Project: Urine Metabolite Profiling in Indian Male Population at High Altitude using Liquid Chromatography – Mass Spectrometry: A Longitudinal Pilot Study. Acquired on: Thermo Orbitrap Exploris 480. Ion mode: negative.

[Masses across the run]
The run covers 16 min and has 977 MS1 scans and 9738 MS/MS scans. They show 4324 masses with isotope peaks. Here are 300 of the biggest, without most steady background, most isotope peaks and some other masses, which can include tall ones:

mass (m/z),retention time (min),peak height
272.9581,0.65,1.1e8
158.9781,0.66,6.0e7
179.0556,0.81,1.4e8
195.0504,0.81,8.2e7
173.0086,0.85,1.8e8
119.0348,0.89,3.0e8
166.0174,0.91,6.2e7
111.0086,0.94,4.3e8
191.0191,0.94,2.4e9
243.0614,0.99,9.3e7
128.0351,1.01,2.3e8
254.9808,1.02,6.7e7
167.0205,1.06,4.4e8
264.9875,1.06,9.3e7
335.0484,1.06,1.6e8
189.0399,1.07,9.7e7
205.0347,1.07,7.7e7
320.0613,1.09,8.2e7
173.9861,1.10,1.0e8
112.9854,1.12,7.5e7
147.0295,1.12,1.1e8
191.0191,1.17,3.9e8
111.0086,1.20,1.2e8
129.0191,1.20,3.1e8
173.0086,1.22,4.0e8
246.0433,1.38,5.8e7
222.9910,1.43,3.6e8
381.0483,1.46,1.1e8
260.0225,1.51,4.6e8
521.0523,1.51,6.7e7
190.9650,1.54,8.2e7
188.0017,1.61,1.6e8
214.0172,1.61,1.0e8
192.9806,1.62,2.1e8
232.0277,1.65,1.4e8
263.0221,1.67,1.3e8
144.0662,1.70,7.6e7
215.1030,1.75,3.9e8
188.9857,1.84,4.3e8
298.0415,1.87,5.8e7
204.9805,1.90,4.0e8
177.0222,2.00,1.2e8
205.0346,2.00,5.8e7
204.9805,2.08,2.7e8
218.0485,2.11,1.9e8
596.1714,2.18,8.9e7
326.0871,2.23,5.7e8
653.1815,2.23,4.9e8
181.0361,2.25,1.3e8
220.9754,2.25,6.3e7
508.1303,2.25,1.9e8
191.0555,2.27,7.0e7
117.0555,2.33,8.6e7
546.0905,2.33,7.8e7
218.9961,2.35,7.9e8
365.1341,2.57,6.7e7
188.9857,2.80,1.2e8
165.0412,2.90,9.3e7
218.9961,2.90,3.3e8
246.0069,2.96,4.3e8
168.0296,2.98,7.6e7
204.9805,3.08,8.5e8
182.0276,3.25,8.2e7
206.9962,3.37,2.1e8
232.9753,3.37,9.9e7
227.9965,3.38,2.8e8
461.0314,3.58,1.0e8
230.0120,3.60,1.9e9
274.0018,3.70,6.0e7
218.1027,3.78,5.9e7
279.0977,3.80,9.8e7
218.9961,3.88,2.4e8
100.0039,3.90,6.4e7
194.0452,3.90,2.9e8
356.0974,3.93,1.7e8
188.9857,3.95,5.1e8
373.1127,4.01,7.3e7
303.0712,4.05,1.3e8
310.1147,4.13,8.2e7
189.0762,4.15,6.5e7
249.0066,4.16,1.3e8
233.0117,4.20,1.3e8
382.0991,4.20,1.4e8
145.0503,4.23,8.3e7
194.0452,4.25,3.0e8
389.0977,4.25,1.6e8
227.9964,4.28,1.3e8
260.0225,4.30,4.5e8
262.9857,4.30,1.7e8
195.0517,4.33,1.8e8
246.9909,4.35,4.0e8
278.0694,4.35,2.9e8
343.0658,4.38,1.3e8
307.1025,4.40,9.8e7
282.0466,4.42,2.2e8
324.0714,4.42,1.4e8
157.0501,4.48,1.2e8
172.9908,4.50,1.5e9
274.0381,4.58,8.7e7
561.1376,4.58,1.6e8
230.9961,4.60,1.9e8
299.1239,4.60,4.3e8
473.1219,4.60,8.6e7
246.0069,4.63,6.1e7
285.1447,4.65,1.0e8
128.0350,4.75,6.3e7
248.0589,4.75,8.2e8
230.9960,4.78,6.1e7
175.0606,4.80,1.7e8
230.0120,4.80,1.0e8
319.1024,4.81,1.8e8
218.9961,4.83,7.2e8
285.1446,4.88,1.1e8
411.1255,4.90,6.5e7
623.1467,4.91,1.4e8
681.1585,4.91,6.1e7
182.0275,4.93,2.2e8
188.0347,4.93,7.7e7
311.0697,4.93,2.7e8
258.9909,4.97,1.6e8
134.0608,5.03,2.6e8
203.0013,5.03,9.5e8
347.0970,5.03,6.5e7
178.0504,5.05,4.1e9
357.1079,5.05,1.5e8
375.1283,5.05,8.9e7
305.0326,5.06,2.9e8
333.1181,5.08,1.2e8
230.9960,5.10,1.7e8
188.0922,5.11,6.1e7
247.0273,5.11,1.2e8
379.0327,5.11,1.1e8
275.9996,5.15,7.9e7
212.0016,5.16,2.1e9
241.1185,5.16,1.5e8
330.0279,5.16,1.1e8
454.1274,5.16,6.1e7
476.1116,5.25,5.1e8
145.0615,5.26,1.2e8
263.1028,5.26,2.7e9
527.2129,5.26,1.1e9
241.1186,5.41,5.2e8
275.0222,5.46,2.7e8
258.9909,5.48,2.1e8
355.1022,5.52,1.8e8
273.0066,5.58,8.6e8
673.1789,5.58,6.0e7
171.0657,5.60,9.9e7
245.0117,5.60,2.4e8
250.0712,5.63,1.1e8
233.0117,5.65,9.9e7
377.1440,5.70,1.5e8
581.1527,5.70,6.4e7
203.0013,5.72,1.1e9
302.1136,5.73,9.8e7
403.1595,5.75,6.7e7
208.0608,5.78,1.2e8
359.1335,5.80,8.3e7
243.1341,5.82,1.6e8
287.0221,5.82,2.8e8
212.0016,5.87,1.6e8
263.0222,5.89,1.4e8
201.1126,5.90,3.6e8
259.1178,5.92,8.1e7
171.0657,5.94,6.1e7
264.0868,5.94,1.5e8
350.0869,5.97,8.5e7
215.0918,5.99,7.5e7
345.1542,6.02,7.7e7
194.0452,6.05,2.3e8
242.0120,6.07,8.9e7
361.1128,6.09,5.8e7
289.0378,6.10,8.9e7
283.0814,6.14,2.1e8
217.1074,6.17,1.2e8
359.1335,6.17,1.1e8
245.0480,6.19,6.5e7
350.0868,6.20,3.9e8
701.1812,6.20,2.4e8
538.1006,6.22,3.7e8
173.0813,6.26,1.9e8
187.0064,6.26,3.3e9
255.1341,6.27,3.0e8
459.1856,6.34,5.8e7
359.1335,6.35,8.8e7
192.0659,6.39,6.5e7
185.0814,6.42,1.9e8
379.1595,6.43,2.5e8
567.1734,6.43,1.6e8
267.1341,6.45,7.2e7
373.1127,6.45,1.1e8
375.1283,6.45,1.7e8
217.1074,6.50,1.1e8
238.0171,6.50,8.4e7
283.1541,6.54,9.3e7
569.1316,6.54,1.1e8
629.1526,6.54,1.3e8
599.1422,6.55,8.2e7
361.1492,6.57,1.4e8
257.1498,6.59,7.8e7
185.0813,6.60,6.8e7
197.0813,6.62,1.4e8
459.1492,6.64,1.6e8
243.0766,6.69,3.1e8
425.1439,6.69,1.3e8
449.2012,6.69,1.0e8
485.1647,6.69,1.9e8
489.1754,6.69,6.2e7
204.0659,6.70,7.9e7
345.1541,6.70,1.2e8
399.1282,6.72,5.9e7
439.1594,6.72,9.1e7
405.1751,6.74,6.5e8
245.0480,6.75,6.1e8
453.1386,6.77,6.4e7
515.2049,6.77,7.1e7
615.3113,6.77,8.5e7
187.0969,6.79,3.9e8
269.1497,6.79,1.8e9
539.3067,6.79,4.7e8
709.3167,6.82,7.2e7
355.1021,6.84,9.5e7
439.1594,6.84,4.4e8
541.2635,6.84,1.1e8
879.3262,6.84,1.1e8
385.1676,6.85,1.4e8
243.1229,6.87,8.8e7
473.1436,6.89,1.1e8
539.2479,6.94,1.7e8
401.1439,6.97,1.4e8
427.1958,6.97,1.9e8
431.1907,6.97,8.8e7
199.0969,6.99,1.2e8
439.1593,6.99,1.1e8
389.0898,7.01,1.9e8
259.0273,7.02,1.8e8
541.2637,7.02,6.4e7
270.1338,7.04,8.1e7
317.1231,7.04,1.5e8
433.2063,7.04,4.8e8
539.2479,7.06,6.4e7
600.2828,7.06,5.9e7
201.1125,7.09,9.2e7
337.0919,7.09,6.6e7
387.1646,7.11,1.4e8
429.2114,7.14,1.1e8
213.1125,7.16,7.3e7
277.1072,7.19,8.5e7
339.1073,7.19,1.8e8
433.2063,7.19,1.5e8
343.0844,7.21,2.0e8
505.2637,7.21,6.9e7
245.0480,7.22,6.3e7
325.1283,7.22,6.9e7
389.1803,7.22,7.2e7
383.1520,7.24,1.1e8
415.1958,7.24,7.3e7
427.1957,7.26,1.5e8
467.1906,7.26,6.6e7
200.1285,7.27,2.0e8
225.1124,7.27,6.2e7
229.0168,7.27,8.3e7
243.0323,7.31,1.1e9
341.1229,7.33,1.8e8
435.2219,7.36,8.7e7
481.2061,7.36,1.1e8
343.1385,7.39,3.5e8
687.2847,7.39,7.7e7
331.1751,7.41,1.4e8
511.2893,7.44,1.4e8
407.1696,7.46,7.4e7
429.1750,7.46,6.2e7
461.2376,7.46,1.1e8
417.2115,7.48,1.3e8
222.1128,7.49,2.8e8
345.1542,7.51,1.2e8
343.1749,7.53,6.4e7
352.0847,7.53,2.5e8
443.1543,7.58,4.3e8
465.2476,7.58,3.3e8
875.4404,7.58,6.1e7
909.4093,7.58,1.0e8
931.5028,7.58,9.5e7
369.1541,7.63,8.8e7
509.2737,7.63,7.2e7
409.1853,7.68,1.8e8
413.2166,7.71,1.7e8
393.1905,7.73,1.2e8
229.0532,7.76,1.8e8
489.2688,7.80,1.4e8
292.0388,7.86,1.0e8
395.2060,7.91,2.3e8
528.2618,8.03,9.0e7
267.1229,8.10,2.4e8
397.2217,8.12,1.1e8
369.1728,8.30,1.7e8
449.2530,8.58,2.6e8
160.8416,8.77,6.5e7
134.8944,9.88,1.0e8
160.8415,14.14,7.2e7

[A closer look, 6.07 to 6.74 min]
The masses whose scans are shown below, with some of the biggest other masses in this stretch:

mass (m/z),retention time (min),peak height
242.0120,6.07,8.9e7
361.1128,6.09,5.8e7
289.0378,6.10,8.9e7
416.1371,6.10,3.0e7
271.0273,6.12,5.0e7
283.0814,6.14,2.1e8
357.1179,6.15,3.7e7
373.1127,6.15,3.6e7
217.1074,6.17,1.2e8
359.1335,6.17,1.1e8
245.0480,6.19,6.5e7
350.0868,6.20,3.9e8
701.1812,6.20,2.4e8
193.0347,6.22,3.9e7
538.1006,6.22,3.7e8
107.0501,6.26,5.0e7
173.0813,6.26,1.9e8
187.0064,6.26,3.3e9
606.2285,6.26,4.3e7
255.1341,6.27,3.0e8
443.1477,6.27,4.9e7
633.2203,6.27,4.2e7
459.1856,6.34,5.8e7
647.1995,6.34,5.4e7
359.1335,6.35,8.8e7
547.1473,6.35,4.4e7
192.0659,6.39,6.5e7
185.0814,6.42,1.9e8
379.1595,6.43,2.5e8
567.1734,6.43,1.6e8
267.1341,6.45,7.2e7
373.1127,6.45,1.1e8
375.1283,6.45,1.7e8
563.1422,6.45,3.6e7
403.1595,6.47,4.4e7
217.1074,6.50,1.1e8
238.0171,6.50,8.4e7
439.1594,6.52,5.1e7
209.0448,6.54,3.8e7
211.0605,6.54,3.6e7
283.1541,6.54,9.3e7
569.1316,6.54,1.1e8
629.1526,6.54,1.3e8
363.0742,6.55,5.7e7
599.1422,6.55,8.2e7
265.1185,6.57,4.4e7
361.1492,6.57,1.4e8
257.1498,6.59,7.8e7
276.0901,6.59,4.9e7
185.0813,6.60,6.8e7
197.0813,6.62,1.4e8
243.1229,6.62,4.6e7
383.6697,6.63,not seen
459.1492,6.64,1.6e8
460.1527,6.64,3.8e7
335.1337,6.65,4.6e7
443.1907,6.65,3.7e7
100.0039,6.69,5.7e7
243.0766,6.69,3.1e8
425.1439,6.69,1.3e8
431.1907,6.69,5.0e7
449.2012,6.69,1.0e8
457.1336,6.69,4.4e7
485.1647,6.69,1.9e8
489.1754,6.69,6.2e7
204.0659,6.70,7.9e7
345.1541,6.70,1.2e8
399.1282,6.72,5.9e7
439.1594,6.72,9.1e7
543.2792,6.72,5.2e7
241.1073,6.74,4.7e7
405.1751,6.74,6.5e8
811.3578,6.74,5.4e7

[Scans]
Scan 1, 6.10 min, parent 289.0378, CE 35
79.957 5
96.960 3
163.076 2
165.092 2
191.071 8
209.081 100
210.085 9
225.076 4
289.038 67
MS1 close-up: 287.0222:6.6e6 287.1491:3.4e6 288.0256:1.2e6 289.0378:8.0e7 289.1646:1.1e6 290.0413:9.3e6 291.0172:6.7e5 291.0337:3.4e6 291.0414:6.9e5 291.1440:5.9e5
Ion formula C11H13O7S-; adduct and structure open.

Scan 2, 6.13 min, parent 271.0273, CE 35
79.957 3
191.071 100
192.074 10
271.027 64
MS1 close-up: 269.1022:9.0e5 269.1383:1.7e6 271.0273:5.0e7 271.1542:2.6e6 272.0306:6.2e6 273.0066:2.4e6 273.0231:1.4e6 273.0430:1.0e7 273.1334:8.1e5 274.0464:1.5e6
Ion C11H11O6S-, likely [M-H]- of C11H12O6S; structure open.
Ranked candidates for C11H12O6S [M-H]-: 15% 5-(4'-Hydroxyphenyl)-gamma-valerolactone 4'-sulfate, O=C1CCC(Cc2ccc(OS(=O)(=O)O)cc2)O1; 3% 5-(Hydroxyphenyl)-gamma-valerolactone-O-sulphate, O=C1CCC(Cc2cccc(OS(=O)(=O)O)c2)O1; 82% not listed

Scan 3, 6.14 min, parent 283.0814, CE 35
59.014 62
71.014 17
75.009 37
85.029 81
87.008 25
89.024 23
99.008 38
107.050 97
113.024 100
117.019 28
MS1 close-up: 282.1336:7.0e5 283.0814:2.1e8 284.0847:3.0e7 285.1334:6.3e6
[M-H]-, C13H16O7, Cc1ccc(OC2OC(C(=O)O)C(O)C(O)C2O)cc1, P-cresol glucuronide [level 2] Isomers are not excluded.

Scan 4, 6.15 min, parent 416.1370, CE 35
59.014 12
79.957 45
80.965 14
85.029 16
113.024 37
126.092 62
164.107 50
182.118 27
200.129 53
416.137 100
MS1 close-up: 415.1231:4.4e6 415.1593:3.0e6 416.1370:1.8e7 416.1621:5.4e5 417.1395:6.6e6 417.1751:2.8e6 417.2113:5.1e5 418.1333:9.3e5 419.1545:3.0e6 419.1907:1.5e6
C18H26NO8S- fits the precursor's mass; [M-H]- of C18H27NO8S. Structure not assigned.

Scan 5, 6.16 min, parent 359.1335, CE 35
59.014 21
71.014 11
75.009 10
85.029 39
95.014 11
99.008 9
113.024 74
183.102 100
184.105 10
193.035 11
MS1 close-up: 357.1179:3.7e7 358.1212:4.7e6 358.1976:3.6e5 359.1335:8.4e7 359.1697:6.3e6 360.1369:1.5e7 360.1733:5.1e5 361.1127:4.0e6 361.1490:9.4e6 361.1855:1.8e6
Ion C16H23O9-, likely [M-H]- of C16H24O9; structure open.
Ranked candidates for C16H24O9 [M-H]-: 12% CC(=CC1C(C(=O)OC2OC(C(=O)O)C(O)C(O)C2O)C1(C)C)CO; 88% not listed

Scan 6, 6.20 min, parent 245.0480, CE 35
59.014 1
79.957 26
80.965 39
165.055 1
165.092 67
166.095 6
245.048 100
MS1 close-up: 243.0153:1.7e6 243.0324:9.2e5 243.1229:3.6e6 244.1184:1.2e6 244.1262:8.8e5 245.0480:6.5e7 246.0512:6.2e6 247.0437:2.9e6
Ion C10H13O5S-, likely [M-H]- of C10H14O5S; structure open.
Ranked candidates for C10H14O5S [M-H]-: 41% (3-tert-butyl-4-hydroxyphenyl) hydrogen sulfate, CC(C)(C)c1cc(OS(=O)(=O)O)ccc1O; 6% (2-tert-butyl-4-hydroxyphenyl) hydrogen sulfate, CC(C)(C)c1cc(O)ccc1OS(=O)(=O)O (in silico); 53% not listed

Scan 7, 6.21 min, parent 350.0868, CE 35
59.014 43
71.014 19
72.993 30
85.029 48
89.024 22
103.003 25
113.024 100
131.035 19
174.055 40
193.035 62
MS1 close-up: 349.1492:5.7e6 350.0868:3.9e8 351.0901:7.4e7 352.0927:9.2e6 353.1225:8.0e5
Ion C16H16NO8-, likely [M-H]- of C16H17NO8; structure open.
Ranked candidates for C16H17NO8 [M-H]-: 14% Indolylacetylglucuronide, O=C(Cc1c[nH]c2ccccc12)OC1OC(C(=O)O)C(O)C(O)C1O; 86% not listed

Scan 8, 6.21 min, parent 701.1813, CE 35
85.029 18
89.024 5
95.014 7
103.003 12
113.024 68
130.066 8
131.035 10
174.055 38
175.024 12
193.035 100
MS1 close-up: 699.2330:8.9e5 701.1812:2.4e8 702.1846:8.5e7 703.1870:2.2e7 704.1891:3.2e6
Elutes with scan 7, and together they fit one molecule, C16H17NO8, as [M-H]- there and [2M-H]- here. That would make the ion C32H33N2O16-.
Ranked candidates for C16H17NO8 [2M-H]-: 19% Indolylacetylglucuronide, O=C(Cc1c[nH]c2ccccc12)OC1OC(C(=O)O)C(O)C(O)C1O; 8% O=C(O)C1OC(OC2C(=NO)C=Cc3ccccc32)C(O)C(O)C1O; 4% O=C(Cc1cc2ccccc2[nH]1)OC1OC(C(=O)O)C(O)C(O)C1O (in silico); 69% not listed

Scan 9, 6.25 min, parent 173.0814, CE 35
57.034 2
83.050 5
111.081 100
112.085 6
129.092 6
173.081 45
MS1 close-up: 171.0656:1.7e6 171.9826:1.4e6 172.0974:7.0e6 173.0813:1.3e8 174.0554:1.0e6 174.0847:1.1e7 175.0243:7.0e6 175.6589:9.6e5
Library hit: Suberic acid; C8H14O4; [M-H]-; O=C(O)CCCCCCC(=O)O.

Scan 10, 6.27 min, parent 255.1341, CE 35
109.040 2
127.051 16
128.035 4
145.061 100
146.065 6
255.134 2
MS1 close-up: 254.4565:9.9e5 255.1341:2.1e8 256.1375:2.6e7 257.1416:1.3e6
Peaks explained: 145.061 C5H9N2O3-, 127.051 C5H7N2O2-. Ion C12H19N2O4-, likely [M-H]- of C12H20N2O4; structure open. Likely class: Carboxylic acids and derivatives.
Ranked candidates for C12H20N2O4 [M-H]-: 14% 5-amino-2-(hept-3-enoylamino)-5-oxopentanoic acid, CCCC=CCC(=O)NC(CCC(N)=O)C(=O)O (in silico); 11% N(2)-[(2E)-3-methylhex-2-enoyl]-glutamine, CCCC(C)=CC(=O)NC(CCC(N)=O)C(=O)O; 75% not listed

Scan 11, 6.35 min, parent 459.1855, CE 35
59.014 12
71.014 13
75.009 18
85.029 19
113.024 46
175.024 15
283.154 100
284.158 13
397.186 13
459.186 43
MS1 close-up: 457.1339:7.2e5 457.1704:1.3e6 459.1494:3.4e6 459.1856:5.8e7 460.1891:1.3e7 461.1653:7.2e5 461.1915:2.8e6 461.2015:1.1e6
Ion C21H31O11-, likely [M-H]- of C21H32O11; structure open.

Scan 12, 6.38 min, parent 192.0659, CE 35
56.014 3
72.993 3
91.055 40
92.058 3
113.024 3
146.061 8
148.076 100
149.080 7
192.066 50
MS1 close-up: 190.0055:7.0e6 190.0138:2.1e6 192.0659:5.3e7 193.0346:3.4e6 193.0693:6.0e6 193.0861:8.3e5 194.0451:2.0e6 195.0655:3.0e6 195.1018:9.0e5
Ion formula C10H10NO3-; adduct and structure open.

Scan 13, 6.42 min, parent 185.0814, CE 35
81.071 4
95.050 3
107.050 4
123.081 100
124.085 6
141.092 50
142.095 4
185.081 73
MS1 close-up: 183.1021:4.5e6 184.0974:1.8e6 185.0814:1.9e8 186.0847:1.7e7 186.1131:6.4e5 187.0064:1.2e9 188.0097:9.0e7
Assigned ions: 141.092 C8H13O2-, 123.081 C8H11O-, 81.071 C6H9-. Ion C9H13O4-, likely [M-H]- of C9H14O4; structure open.

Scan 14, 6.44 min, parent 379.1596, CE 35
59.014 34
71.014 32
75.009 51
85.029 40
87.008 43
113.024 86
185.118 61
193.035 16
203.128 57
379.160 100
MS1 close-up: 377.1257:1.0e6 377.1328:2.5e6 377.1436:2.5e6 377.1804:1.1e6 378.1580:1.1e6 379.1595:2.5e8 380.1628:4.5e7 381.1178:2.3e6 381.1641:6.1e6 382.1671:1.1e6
Fragment formulas: 203.128 C10H19O4-, 185.118 C10H17O3-, 113.024 C5H5O3-. Ion C16H27O10-, likely [M-H]- of C16H28O10; structure open.

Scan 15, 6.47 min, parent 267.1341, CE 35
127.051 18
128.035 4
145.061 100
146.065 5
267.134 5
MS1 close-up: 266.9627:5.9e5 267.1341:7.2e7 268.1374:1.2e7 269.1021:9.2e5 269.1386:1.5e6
Ion C13H19N2O4-, likely [M-H]- of C13H20N2O4; structure open.

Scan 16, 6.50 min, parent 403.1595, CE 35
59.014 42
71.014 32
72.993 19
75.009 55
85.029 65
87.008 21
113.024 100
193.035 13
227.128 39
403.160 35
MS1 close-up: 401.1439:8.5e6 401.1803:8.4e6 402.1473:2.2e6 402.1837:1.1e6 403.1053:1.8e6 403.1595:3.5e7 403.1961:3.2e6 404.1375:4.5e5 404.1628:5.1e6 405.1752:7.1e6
Assigned product ions: 227.128 C12H19O4-, 113.024 C5H5O3-, 85.029 C4H5O2-, 75.009 C2H3O3-, 71.014 C3H3O2-, 59.014 C2H3O2-. Ion formula C18H27O10-; adduct and structure open.

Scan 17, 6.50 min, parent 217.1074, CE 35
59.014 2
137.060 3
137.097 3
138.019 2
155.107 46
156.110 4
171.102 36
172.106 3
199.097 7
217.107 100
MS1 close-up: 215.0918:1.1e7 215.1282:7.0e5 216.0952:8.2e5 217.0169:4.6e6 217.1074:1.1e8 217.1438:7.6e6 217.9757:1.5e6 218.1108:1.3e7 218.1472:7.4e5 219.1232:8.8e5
Ion formula C10H17O5-; adduct and structure open.

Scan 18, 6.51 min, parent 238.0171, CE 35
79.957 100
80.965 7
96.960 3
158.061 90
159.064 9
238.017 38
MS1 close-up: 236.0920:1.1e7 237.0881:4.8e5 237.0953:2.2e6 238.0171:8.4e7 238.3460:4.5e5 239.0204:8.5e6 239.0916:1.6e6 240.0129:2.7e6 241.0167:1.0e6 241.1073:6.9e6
Ion C10H8NO4S-, likely [M-H]- of C10H9NO4S; structure open.

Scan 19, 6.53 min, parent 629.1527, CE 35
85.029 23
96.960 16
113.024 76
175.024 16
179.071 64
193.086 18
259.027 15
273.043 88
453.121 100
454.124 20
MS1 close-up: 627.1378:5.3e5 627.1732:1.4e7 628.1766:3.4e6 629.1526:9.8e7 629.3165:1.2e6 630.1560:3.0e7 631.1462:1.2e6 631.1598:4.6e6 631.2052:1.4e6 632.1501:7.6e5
Ion C27H33O15S-, likely [M-H]- of C27H34O15S; structure open. Likely class: Diarylheptanoids.

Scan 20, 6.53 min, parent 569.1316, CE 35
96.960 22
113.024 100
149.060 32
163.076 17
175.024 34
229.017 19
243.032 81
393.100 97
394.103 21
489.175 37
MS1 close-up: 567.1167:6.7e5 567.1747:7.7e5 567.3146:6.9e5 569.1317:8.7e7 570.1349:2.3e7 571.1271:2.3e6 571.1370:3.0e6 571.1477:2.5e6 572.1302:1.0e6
Ion C25H29O13S-, likely [M-H]- of C25H30O13S; structure open.

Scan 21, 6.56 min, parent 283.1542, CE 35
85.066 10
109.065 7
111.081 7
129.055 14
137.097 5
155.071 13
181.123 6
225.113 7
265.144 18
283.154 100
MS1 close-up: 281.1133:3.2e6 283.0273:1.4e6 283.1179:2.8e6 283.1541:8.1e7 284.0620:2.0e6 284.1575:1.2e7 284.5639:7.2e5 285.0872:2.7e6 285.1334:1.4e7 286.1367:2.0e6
Assigned ions: 265.144 C15H21O4-, 225.113 C12H17O4-, 155.071 C8H11O3-, 129.055 C6H9O3-, 109.065 C7H9O-, 85.066 C5H9O-. Ion C15H23O5-, likely [M-H]- of C15H24O5; structure open.

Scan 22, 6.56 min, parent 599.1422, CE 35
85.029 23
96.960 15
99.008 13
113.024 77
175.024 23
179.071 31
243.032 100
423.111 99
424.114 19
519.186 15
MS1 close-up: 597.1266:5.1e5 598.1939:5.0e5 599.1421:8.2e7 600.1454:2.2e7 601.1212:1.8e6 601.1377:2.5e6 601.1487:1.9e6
Ion formula C26H31O14S-; adduct and structure open.

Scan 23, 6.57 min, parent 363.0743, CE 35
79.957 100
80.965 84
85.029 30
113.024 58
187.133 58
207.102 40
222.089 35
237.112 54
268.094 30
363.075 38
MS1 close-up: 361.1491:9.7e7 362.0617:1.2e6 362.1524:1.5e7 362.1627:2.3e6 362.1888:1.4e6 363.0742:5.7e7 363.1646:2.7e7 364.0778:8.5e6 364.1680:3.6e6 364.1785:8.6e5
Ion C14H19O9S-, likely [M-H]- of C14H20O9S; structure open.

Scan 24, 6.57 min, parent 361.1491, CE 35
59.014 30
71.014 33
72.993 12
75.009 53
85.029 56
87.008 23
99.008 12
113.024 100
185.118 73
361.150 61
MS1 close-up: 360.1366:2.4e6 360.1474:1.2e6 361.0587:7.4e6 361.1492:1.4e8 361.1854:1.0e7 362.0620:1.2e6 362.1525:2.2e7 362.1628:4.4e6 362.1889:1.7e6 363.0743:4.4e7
Ion C16H25O9-, likely [M-H]- of C16H26O9; structure open.

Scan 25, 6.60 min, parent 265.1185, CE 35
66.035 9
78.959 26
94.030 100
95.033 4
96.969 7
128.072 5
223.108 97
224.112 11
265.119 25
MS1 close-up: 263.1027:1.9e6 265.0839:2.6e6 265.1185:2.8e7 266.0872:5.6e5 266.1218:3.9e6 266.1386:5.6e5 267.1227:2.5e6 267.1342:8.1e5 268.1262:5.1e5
Ion C13H17N2O4-, likely [M-H]- of C13H18N2O4; structure open.
Ranked candidates for C13H18N2O4 [M-H]-: 19% CC(=O)NC(CCCCn1cccc1C=O)C(=O)O (in silico); 3% CC(=O)NC(CCCCn1ccccc1=O)C(=O)O (in silico); 78% not listed

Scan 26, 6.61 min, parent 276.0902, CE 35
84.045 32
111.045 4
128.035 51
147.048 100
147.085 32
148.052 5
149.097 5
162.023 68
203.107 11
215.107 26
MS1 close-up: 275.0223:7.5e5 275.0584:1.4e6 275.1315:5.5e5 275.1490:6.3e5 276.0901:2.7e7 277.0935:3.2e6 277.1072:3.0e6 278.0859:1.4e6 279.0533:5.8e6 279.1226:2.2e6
Fragments: 162.023 C5H8NO3S-, 147.048 C6H11O2S-, 128.035 C5H6NO3-, 84.045 C4H6NO-. Ion C11H18NO5S-, likely [M-H]- of C11H19NO5S; structure open.
Ranked candidates for C11H19NO5S [M-H]-: 9% CCCC(CC(=O)O)SCC(NC(C)=O)C(=O)O (in silico); 5% CC(=O)NC(CSC(CC(=O)O)C(C)C)C(=O)O (in silico); 86% not listed

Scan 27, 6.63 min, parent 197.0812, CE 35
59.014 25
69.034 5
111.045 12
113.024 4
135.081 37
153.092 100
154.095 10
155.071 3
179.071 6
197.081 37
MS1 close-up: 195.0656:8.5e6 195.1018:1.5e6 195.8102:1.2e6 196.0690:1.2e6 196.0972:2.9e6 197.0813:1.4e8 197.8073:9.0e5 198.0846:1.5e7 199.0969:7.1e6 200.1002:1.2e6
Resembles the [M-H]- spectrum of 5,9-dihydroxy-5,7,7-trimethyl-4,5a,6,8,8a,9-hexahydro-1H-azuleno[5,6-c]furan-3-one (CC1(C)CC2C(O)C3=C(CC(C)(O)C2C1)C(=O)OC3, m/z 265.1445); the precursor differs by -C5H8. Formula C10H14O4, [M-H]-. The scaffold is a hypothesis.

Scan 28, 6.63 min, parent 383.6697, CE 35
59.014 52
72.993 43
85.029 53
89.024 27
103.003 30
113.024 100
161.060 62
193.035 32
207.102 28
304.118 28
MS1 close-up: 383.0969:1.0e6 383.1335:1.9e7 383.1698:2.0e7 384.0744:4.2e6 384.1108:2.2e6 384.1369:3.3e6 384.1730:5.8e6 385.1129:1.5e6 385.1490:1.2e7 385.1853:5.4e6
Low-mass fragments fit 113.024 C5H5O3-, 103.003 C3H3O4-, 85.029 C4H5O2-, 72.993 C2HO3-, 59.014 C2H3O2-. No formula scored well. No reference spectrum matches.

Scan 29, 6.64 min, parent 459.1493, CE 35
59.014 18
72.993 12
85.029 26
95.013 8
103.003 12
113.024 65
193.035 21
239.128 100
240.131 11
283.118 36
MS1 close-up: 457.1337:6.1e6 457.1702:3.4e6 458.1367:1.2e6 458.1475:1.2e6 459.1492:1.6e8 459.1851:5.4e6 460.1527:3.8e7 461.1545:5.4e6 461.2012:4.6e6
Peaks explained: 283.118 C14H19O6-, 239.128 C13H19O4-, 113.024 C5H5O3-, 85.029 C4H5O2-. Ion C20H27O12-, likely [M-H]- of C20H28O12; structure open.

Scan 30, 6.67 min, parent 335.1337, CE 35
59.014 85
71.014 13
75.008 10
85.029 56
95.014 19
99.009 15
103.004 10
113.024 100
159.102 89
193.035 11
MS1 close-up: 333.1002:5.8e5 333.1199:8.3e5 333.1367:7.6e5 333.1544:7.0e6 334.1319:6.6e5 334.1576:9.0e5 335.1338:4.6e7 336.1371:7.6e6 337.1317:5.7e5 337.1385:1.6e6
Ion C14H23O9-, likely [M-H]- of C14H24O9; structure open.

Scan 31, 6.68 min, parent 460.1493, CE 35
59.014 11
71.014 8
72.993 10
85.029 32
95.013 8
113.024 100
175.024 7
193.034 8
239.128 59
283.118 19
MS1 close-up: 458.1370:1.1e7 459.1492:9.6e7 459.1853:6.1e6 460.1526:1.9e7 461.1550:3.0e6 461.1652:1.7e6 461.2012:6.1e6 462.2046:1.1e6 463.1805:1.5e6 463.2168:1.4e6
Low-mass fragments fit 113.024 C5H5O3-, 85.029 C4H5O2-, 72.993 C2HO3-, 71.014 C3H3O2-, 59.014 C2H3O2-. No formula scored well. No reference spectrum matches.

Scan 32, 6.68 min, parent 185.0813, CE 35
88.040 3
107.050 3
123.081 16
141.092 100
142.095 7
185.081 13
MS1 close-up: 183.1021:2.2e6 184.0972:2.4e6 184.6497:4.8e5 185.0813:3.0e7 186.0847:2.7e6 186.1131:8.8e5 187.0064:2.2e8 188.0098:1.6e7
Neutral losses: CO2 to 141.092. Ion C9H13O4-, likely [M-H]- of C9H14O4; structure open. A better scan would help confirm this.
Ranked candidates for C9H14O4 [M-H]-: 7% 1,1-Cyclopentanediacetic acid, O=C(O)CC1(CC(=O)O)CCCC1; 4% Gabapentin Related Compound E, O=C(O)CC1(C(=O)O)CCCCC1; 3% 3-(Carboxymethyl)-2,2-dimethylcyclobutanecarboxylic acid, CC1(C)C(CC(=O)O)CC1C(=O)O; 86% not listed

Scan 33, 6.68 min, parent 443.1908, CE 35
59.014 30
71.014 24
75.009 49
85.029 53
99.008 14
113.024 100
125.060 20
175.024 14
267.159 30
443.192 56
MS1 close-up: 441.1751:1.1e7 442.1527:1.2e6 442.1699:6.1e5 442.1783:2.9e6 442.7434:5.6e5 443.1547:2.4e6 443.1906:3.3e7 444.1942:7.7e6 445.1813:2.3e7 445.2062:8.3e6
Peaks explained: 267.159 C15H23O4-, 113.024 C5H5O3-, 85.029 C4H5O2-, 75.009 C2H3O3-, 71.014 C3H3O2-, 59.014 C2H3O2-. Ion C21H31O10-, likely [M-H]- of C21H32O10; structure open.

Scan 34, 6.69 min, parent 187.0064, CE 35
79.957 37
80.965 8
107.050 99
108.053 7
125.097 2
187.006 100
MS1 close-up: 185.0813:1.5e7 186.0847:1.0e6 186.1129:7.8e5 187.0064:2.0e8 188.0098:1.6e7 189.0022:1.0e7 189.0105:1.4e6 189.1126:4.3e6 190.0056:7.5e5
Neutral losses: SO3 to 107.050. Likely p-Cresol sulfate, Cc1ccc(OS(=O)(=O)O)cc1 (C7H8O4S, [M-H]-).
Ranked candidates for C7H8O4S [M-H]-: 74% p-Cresol sulfate, Cc1ccc(OS(=O)(=O)O)cc1; 5% o-cresol sulfate, Cc1ccccc1OS(=O)(=O)O; 21% not listed

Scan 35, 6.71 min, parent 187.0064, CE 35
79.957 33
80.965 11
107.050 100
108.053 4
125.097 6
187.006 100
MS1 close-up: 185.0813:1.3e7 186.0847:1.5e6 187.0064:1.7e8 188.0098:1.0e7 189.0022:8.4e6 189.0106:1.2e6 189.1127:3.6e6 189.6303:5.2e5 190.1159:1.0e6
Neutral losses: SO3 to 107.050. Peaks explained: 107.050 C7H7O-, 80.965 HO3S-. Likely p-Cresol sulfate, Cc1ccc(OS(=O)(=O)O)cc1 (C7H8O4S, [M-H]-).
Ranked candidates for C7H8O4S [M-H]-: 74% p-Cresol sulfate, Cc1ccc(OS(=O)(=O)O)cc1; 5% o-cresol sulfate, Cc1ccccc1OS(=O)(=O)O; 21% not listed

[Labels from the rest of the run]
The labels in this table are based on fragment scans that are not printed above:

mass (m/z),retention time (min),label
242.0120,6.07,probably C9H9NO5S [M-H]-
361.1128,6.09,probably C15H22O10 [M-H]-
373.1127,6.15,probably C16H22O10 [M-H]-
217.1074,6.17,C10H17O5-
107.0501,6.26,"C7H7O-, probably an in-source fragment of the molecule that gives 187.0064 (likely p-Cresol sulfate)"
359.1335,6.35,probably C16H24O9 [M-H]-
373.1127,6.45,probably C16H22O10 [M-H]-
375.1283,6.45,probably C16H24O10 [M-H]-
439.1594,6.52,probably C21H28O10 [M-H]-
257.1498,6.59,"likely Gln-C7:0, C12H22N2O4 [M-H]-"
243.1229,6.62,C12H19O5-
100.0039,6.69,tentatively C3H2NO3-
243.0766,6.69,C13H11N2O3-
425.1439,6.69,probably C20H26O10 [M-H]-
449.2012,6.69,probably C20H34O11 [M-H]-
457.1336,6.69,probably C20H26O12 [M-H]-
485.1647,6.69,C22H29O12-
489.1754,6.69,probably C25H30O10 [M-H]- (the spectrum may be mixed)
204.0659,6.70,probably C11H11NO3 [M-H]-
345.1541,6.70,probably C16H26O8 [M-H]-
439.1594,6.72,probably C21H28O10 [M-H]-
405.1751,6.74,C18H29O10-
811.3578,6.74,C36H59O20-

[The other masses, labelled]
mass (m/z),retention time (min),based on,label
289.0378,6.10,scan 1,C11H13O7S-
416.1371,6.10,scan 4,probably C18H27NO8S [M-H]-
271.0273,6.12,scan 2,probably C11H12O6S [M-H]-
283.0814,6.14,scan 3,"putatively P-cresol glucuronide or an isomer, C13H16O7 [M-H]-"
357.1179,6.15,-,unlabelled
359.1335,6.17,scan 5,probably C16H24O9 [M-H]-
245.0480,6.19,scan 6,probably C10H14O5S [M-H]-
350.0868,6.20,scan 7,probably C16H17NO8 [M-H]-
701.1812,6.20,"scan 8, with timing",probably [2M-H]- of the molecule that gives 350.0868 (C16H17NO8)
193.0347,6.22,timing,probably an in-source fragment of the molecule that gives 350.0868 (C16H17NO8)
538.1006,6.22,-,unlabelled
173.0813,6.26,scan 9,"putatively Suberic acid, C8H14O4 [M-H]-"
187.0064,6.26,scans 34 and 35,"likely p-Cresol sulfate, C7H8O4S [M-H]-"
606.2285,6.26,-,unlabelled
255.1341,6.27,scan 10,probably C12H20N2O4 [M-H]-
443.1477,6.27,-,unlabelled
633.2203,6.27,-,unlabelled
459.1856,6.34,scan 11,probably C21H32O11 [M-H]-
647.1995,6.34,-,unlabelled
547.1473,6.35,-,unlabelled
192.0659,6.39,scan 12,C10H10NO3-
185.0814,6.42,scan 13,probably C9H14O4 [M-H]-
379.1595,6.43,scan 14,probably C16H28O10 [M-H]-
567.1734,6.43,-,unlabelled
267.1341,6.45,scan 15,probably C13H20N2O4 [M-H]-
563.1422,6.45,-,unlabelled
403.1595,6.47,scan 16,C18H27O10-
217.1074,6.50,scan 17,C10H17O5-
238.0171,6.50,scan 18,probably C10H9NO4S [M-H]-
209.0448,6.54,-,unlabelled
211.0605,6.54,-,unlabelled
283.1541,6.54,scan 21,probably C15H24O5 [M-H]-
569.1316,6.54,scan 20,probably C25H30O13S [M-H]-
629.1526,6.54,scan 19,probably C27H34O15S [M-H]-
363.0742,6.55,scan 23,probably C14H20O9S [M-H]-
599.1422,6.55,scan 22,C26H31O14S-
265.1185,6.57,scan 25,probably C13H18N2O4 [M-H]-
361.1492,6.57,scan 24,probably C16H26O9 [M-H]-
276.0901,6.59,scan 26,probably C11H19NO5S [M-H]-
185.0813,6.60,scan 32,probably C9H14O4 [M-H]-
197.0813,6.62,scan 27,probably C10H14O4 [M-H]-
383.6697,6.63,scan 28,unlabelled
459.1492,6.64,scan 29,probably C20H28O12 [M-H]-
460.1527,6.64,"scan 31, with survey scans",probably an isotope peak of 459.1492
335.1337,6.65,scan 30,probably C14H24O9 [M-H]-
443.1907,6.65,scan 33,probably C21H32O10 [M-H]-
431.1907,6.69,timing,probably [M-H-H2O]- of the molecule that gives 449.2012 (C20H34O11)
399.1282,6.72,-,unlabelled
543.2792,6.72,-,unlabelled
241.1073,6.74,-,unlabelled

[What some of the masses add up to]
- At 6.20 min, 3 masses probably come from one molecule, C16H17NO8: 350.0868 [M-H]-, 701.1812 [2M-H]- and 193.0347 fragment.
- At 6.26 min, 2 masses probably come from one molecule, likely p-Cresol sulfate (C7H8O4S): 187.0064 [M-H]- and 107.0501 fragment.
- At 6.69 min, 2 masses probably come from one molecule, C20H34O11: 449.2012 [M-H]- and 431.1907 [M-H-H2O]-.